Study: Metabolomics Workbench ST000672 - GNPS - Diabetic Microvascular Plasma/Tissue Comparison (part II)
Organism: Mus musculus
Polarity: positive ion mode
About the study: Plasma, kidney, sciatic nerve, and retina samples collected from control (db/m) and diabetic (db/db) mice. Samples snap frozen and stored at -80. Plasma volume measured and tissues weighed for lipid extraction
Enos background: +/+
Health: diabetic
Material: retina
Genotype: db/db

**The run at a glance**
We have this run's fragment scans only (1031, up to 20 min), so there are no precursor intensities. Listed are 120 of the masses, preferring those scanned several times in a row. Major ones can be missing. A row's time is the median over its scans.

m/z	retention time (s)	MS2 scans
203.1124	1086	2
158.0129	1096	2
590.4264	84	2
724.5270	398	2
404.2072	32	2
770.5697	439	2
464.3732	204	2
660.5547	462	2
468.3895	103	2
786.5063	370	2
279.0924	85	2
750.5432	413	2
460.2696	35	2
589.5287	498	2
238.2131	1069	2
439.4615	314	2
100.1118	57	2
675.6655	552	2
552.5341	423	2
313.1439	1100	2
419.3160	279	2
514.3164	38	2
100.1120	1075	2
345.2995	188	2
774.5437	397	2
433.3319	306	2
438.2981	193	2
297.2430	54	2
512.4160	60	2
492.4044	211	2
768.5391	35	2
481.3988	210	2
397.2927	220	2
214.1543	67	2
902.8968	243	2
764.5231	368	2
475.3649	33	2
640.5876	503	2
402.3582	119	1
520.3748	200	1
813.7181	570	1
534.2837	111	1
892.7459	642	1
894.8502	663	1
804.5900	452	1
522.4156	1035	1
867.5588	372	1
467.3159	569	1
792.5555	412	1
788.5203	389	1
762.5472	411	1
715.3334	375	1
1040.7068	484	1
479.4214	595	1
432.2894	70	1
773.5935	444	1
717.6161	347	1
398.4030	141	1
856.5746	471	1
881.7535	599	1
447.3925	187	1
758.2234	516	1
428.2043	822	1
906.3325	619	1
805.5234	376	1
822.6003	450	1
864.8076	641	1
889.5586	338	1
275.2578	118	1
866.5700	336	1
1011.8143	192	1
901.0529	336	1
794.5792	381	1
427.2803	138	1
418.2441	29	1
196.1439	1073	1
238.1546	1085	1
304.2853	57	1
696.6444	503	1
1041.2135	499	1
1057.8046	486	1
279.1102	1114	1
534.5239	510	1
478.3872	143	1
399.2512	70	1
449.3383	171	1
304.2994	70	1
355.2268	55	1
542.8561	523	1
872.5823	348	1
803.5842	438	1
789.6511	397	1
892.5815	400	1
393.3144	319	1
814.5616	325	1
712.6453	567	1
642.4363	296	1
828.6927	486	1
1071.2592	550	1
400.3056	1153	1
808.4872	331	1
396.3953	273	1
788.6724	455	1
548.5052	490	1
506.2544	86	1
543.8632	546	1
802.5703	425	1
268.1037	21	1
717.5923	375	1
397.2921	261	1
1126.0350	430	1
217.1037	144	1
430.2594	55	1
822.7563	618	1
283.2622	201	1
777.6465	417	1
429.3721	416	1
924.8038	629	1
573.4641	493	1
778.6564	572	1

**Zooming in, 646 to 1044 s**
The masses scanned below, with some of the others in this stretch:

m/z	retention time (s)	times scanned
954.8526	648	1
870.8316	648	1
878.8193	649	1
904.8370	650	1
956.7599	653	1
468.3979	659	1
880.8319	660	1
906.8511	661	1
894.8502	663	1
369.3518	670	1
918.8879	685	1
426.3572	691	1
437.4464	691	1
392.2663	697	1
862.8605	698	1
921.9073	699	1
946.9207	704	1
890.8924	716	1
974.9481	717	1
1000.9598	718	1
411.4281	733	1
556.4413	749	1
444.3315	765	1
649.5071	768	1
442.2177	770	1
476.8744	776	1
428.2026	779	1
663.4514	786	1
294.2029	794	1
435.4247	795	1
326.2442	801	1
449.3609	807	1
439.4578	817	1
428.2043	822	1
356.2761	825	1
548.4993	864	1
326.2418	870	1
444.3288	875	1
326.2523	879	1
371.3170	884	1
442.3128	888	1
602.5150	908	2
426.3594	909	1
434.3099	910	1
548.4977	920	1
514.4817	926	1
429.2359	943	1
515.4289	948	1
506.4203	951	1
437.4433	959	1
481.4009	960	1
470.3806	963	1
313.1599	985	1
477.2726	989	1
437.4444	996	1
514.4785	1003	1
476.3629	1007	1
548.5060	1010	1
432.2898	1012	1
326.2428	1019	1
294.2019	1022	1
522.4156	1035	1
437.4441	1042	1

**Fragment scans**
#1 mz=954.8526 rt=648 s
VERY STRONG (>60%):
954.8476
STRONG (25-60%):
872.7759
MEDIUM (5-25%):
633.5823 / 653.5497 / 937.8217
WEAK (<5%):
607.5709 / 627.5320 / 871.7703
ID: Ion formula probably C61H112NO6+. Estimated probability 0.70.
Peak formulas, by exact mass:
- 954.8476 precursor
- 937.8217 C61H109O6+
- 872.7759 C55H102NO6+
- 871.7703 C56H103O6+
- 653.5497 C43H73O4+
- 633.5823 C41H77O4+
- 627.5320 C41H71O4+

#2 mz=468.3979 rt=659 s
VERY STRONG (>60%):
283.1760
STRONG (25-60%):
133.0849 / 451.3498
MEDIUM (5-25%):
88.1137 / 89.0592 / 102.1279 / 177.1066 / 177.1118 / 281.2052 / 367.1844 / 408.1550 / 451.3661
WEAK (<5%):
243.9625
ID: Low-mass fragments fit 102.1279 C6H16N+, 89.0592 C4H9O2+.

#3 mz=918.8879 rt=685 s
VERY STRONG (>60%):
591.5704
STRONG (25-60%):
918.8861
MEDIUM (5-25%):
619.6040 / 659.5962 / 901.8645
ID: Ion C59H116NO5+, likely [M+NH4]+ of C59H112O5; structure open. Estimated probability 1.00. Class: Glycerolipids.
Peak formulas, by exact mass:
- 918.8861 precursor
- 901.8645 C59H113O5+
- 619.6040 C41H79O3+
- 591.5704 C39H75O3+

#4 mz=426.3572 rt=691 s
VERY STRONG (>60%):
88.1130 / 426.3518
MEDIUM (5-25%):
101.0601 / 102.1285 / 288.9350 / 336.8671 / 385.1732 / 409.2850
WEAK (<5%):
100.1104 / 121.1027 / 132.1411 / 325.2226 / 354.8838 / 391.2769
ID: Low-mass fragments fit 121.1027 C9H13+, 102.1285 C6H16N+, 88.1130 C5H14N+. Ranked ion formulas (unconfirmed): C25H48NO4+, score 0.24.

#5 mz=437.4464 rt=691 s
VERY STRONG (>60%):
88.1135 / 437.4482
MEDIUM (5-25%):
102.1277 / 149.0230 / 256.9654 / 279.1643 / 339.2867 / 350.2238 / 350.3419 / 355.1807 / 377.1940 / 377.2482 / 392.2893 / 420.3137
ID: Low-mass fragments fit 102.1277 C6H16N+, 88.1135 C5H14N+. Ranked ion formulas (unconfirmed): C28H57N2O+, score 0.10.

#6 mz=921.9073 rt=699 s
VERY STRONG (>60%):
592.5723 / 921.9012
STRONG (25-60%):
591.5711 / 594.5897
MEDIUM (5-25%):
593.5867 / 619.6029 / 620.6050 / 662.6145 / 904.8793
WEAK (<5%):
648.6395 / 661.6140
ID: Ion formula probably C59H118NO5+. The selected precursor is its M+1 isotope peak.

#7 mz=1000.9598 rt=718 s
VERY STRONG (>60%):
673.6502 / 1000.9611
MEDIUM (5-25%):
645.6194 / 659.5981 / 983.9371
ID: Ion formula probably C65H126NO5+. Another ion of the same compound would help confirm this. Estimated probability 0.51.
Peak formulas, by exact mass:
- 1000.9611 precursor
- 983.9371 C65H123O5+
- 673.6502 C45H85O3+
- 659.5981 C43H79O4+
- 645.6194 C43H81O3+

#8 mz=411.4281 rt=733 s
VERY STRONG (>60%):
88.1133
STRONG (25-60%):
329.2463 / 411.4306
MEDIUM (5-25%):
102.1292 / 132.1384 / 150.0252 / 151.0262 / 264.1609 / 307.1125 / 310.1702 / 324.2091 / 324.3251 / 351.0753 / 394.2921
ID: Low-mass fragments fit 132.1384 C7H18NO+, 88.1133 C5H14N+.

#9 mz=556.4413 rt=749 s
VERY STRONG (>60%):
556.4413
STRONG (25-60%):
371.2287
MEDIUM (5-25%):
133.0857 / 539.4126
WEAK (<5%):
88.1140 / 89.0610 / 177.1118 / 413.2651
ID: [M+NH4]+ of C28H58O9; a weak lead is Octaethylene glycol monododecyl ether, CCCCCCCCCCCCOCCOCCOCCOCCOCCOCCOCCOCCO or something close to it. Estimated probability 0.51. Class: Organooxygen compounds.
Ranked candidates for C28H58O9 [M+NH4]+:
- Octaethylene glycol monododecyl ether, CCCCCCCCCCCCOCCOCCOCCOCCOCCOCCOCCOCCO, p=0.41
- something else, p=0.59
Peak formulas, by exact mass:
- 556.4413 precursor
- 539.4126 C28H59O9+
- 371.2287 C16H35O9+
- 177.1118 C8H17O4+
- 133.0857 C6H13O3+
- 89.0610 C4H9O2+

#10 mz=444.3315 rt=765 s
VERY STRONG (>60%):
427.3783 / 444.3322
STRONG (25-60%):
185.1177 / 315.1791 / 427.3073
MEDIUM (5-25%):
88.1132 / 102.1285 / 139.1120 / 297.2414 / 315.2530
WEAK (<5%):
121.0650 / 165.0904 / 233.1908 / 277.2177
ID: Losses from the precursor: NH3 to 427.3073. Low-mass fragments fit 102.1285 C6H16N+, 88.1132 C5H14N+.

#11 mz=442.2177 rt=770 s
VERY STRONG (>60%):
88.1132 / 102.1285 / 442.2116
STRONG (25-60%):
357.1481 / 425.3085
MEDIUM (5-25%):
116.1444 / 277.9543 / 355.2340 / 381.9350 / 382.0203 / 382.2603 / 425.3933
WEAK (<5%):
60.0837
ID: Low-mass fragments fit 116.1444 C7H18N+, 102.1285 C6H16N+, 88.1132 C5H14N+.

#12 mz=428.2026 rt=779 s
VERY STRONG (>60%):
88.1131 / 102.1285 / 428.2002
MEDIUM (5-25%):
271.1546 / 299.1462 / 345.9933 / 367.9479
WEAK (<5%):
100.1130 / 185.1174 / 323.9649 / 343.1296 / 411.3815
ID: Low-mass fragments fit 102.1285 C6H16N+, 88.1131 C5H14N+. Ranked ion formulas (unconfirmed): C19H30N3O8+, score 0.13.

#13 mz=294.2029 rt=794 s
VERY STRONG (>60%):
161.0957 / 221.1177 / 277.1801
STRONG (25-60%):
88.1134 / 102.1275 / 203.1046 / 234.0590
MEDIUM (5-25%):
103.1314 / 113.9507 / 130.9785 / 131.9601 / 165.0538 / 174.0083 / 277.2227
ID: Low-mass fragments fit 102.1275 C6H16N+, 88.1134 C5H14N+.

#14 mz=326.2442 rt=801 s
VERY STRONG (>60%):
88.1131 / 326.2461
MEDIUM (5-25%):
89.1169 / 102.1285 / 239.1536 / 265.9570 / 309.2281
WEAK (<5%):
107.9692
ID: Low-mass fragments fit 102.1285 C6H16N+, 88.1131 C5H14N+. Ranked ion formulas (unconfirmed): C17H32N3O3+, score 0.14; C15H37NO4P+, score 0.09.

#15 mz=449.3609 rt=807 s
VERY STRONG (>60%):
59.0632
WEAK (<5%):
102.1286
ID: Composition C26H50NaO4+; not identified further. Another ion of the same compound would help confirm this.

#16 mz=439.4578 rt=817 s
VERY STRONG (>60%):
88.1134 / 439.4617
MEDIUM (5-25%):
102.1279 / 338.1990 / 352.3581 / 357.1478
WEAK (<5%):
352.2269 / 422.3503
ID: Low-mass fragments fit 102.1279 C6H16N+, 88.1134 C5H14N+.

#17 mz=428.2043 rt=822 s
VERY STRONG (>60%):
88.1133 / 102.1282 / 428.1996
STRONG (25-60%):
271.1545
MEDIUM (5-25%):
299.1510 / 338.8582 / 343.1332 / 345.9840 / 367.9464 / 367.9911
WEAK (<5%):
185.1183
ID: Low-mass fragments fit 102.1282 C6H16N+, 88.1133 C5H14N+. Ranked ion formulas (unconfirmed): C17H35NO9P+, score 0.41; C24H30NO6+, score 0.15.

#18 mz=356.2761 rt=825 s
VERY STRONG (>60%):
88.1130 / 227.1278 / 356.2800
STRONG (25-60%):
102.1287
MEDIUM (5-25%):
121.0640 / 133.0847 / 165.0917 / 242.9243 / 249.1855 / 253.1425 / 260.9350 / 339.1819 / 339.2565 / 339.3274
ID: Ion formula probably C20H38NO4+. Estimated probability 0.78.
Peak formulas, by exact mass:
- 356.2800 precursor
- 227.1278 C12H19O4+
- 165.0917 C10H13O2+
- 121.0640 C8H9O+
- 102.1287 C6H16N+
- 88.1130 C5H14N+

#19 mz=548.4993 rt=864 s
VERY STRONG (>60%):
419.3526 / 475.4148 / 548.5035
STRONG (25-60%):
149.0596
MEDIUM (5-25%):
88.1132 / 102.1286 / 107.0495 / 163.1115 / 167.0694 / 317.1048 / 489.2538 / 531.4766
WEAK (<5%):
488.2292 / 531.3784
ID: Likely Irganox 1076, CCCCCCCCCCCCCCCCCCOC(=O)CCc1cc(C(C)(C)C)c(O)c(C(C)(C)C)c1 or a close isomer (C35H62O3, [M+NH4]+). Estimated probability 0.86.
Ranked candidates for C35H62O3 [M+NH4]+:
- Irganox 1076, CCCCCCCCCCCCCCCCCCOC(=O)CCc1cc(C(C)(C)C)c(O)c(C(C)(C)C)c1, p=0.38
- octadecyl 3-(2,3-ditert-butyl-4-hydroxyphenyl)propanoate, CCCCCCCCCCCCCCCCCCOC(=O)CCc1ccc(O)c(C(C)(C)C)c1C(C)(C)C, p=0.03
- something else, p=0.59
Peak formulas, by exact mass:
- 548.5035 precursor
- 531.4766 C35H63O3+
- 475.4148 C31H55O3+
- 419.3526 C27H47O3+
- 167.0694 C9H11O3+
- 163.1115 C11H15O+
- 149.0596 C9H9O2+
- 107.0495 C7H7O+

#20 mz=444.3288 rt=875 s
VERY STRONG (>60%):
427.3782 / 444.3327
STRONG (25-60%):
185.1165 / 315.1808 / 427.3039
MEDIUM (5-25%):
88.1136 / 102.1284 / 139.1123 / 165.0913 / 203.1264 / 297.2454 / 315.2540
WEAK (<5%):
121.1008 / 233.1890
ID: Losses from the precursor: NH3 to 427.3039. Low-mass fragments fit 102.1284 C6H16N+.

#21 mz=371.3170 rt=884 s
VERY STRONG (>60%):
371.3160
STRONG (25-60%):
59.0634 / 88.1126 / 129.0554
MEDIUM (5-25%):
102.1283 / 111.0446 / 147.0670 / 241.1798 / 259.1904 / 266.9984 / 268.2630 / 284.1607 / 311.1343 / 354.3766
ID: Low-mass fragments fit 102.1283 C6H16N+, 88.1126 C5H14N+.

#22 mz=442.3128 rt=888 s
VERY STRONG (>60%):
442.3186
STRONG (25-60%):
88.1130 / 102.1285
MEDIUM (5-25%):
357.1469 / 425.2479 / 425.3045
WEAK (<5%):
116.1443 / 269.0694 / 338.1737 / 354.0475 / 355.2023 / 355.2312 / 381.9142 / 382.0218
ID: Low-mass fragments fit 116.1443 C7H18N+, 102.1285 C6H16N+, 88.1130 C5H14N+.

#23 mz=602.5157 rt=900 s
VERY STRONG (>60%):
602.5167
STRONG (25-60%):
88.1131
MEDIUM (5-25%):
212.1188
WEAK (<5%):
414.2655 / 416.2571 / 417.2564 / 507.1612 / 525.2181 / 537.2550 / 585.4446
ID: Low-mass fragments fit 88.1131 C5H14N+. Ranked ion formulas (unconfirmed): C38H68NO4+, score 0.30.

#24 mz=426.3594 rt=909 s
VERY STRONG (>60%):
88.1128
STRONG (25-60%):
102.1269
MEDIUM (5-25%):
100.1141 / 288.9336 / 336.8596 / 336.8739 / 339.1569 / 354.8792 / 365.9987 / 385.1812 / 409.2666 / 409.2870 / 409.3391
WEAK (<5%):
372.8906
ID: Low-mass fragments fit 102.1269 C6H16N+, 88.1128 C5H14N+. Ranked ion formulas (unconfirmed): C25H48NO4+, score 0.09.

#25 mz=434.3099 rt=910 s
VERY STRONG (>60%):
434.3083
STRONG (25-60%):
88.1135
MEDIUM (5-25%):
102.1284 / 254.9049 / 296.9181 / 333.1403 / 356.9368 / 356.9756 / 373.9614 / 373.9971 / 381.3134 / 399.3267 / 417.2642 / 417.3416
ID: Low-mass fragments fit 102.1284 C6H16N+, 88.1135 C5H14N+.

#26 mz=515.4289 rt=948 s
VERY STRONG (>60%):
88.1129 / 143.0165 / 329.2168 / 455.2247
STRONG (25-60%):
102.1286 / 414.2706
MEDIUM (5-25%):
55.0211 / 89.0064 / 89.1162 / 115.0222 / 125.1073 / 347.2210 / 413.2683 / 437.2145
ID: Low-mass fragments fit 125.1073 C7H13N2+, 102.1286 C6H16N+, 88.1129 C5H14N+.

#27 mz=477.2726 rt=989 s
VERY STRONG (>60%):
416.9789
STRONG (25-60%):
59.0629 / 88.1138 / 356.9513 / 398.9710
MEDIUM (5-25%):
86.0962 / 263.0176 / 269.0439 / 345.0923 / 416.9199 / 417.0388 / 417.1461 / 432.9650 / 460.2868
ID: Low-mass fragments fit 86.0962 C5H12N+.

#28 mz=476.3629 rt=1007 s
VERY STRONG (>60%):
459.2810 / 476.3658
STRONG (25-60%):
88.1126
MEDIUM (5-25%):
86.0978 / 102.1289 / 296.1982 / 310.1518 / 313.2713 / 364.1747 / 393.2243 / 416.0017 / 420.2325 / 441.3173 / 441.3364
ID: Low-mass fragments fit 102.1289 C6H16N+, 88.1126 C5H14N+, 86.0978 C5H12N+.

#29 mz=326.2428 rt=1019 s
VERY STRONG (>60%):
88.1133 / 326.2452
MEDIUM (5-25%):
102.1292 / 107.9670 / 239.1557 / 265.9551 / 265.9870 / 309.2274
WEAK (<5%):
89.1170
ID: Low-mass fragments fit 88.1133 C5H14N+. Ranked ion formulas (unconfirmed): C17H32N3O3+, score 0.09.

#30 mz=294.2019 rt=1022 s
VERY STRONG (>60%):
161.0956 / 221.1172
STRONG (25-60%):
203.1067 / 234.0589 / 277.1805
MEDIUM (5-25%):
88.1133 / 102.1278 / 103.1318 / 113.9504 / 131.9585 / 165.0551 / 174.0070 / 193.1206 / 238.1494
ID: Low-mass fragments fit 102.1278 C6H16N+, 88.1133 C5H14N+.

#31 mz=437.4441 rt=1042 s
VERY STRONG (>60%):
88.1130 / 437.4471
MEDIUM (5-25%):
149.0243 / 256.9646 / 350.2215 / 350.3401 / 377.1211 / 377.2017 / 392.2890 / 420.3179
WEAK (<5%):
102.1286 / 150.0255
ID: Low-mass fragments fit 88.1130 C5H14N+. Ranked ion formulas (unconfirmed): C28H57N2O+, score 0.11.

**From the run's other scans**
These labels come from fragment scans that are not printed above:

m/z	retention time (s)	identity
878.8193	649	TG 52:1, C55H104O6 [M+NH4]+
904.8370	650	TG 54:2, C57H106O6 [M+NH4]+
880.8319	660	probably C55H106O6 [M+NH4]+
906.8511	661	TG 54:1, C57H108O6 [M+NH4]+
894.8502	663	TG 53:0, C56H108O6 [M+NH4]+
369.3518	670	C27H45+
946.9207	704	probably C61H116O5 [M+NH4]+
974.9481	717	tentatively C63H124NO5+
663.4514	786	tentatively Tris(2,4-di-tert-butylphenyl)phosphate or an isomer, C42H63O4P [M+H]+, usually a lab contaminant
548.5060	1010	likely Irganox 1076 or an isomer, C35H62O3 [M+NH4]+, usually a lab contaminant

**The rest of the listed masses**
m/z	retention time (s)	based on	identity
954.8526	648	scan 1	tentatively C61H112NO6+
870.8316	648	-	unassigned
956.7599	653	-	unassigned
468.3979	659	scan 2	unassigned
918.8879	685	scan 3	probably C59H112O5 [M+NH4]+
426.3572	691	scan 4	unassigned
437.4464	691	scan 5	unassigned
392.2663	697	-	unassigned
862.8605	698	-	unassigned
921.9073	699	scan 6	perhaps an isotope peak of C59H118NO5+
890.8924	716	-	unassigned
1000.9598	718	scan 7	tentatively C65H126NO5+
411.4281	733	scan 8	unassigned
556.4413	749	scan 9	tentatively Octaethylene glycol monododecyl ether or an isomer, C28H58O9 [M+NH4]+, usually a lab contaminant
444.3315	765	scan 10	unassigned
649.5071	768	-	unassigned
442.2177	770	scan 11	unassigned
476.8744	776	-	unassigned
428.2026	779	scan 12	unassigned
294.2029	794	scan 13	unassigned
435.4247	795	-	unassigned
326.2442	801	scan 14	unassigned
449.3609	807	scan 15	probably C26H50NaO4+
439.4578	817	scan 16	unassigned
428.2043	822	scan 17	unassigned
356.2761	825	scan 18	tentatively C20H38NO4+
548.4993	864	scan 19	likely Irganox 1076 or an isomer, C35H62O3 [M+NH4]+, usually a lab contaminant
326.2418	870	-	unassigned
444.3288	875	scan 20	unassigned
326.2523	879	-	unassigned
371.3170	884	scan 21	unassigned
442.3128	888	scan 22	unassigned
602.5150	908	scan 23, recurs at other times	unassigned (perhaps background, or a peak's tail)
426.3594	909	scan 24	unassigned
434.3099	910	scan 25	unassigned
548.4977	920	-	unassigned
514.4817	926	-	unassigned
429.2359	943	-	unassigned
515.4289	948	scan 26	unassigned
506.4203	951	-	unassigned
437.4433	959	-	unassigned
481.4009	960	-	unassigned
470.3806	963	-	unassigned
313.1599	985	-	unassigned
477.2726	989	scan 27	unassigned
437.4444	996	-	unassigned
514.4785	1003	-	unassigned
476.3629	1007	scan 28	unassigned
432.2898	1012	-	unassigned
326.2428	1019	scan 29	unassigned
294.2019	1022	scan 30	unassigned
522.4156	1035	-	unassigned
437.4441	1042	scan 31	unassigned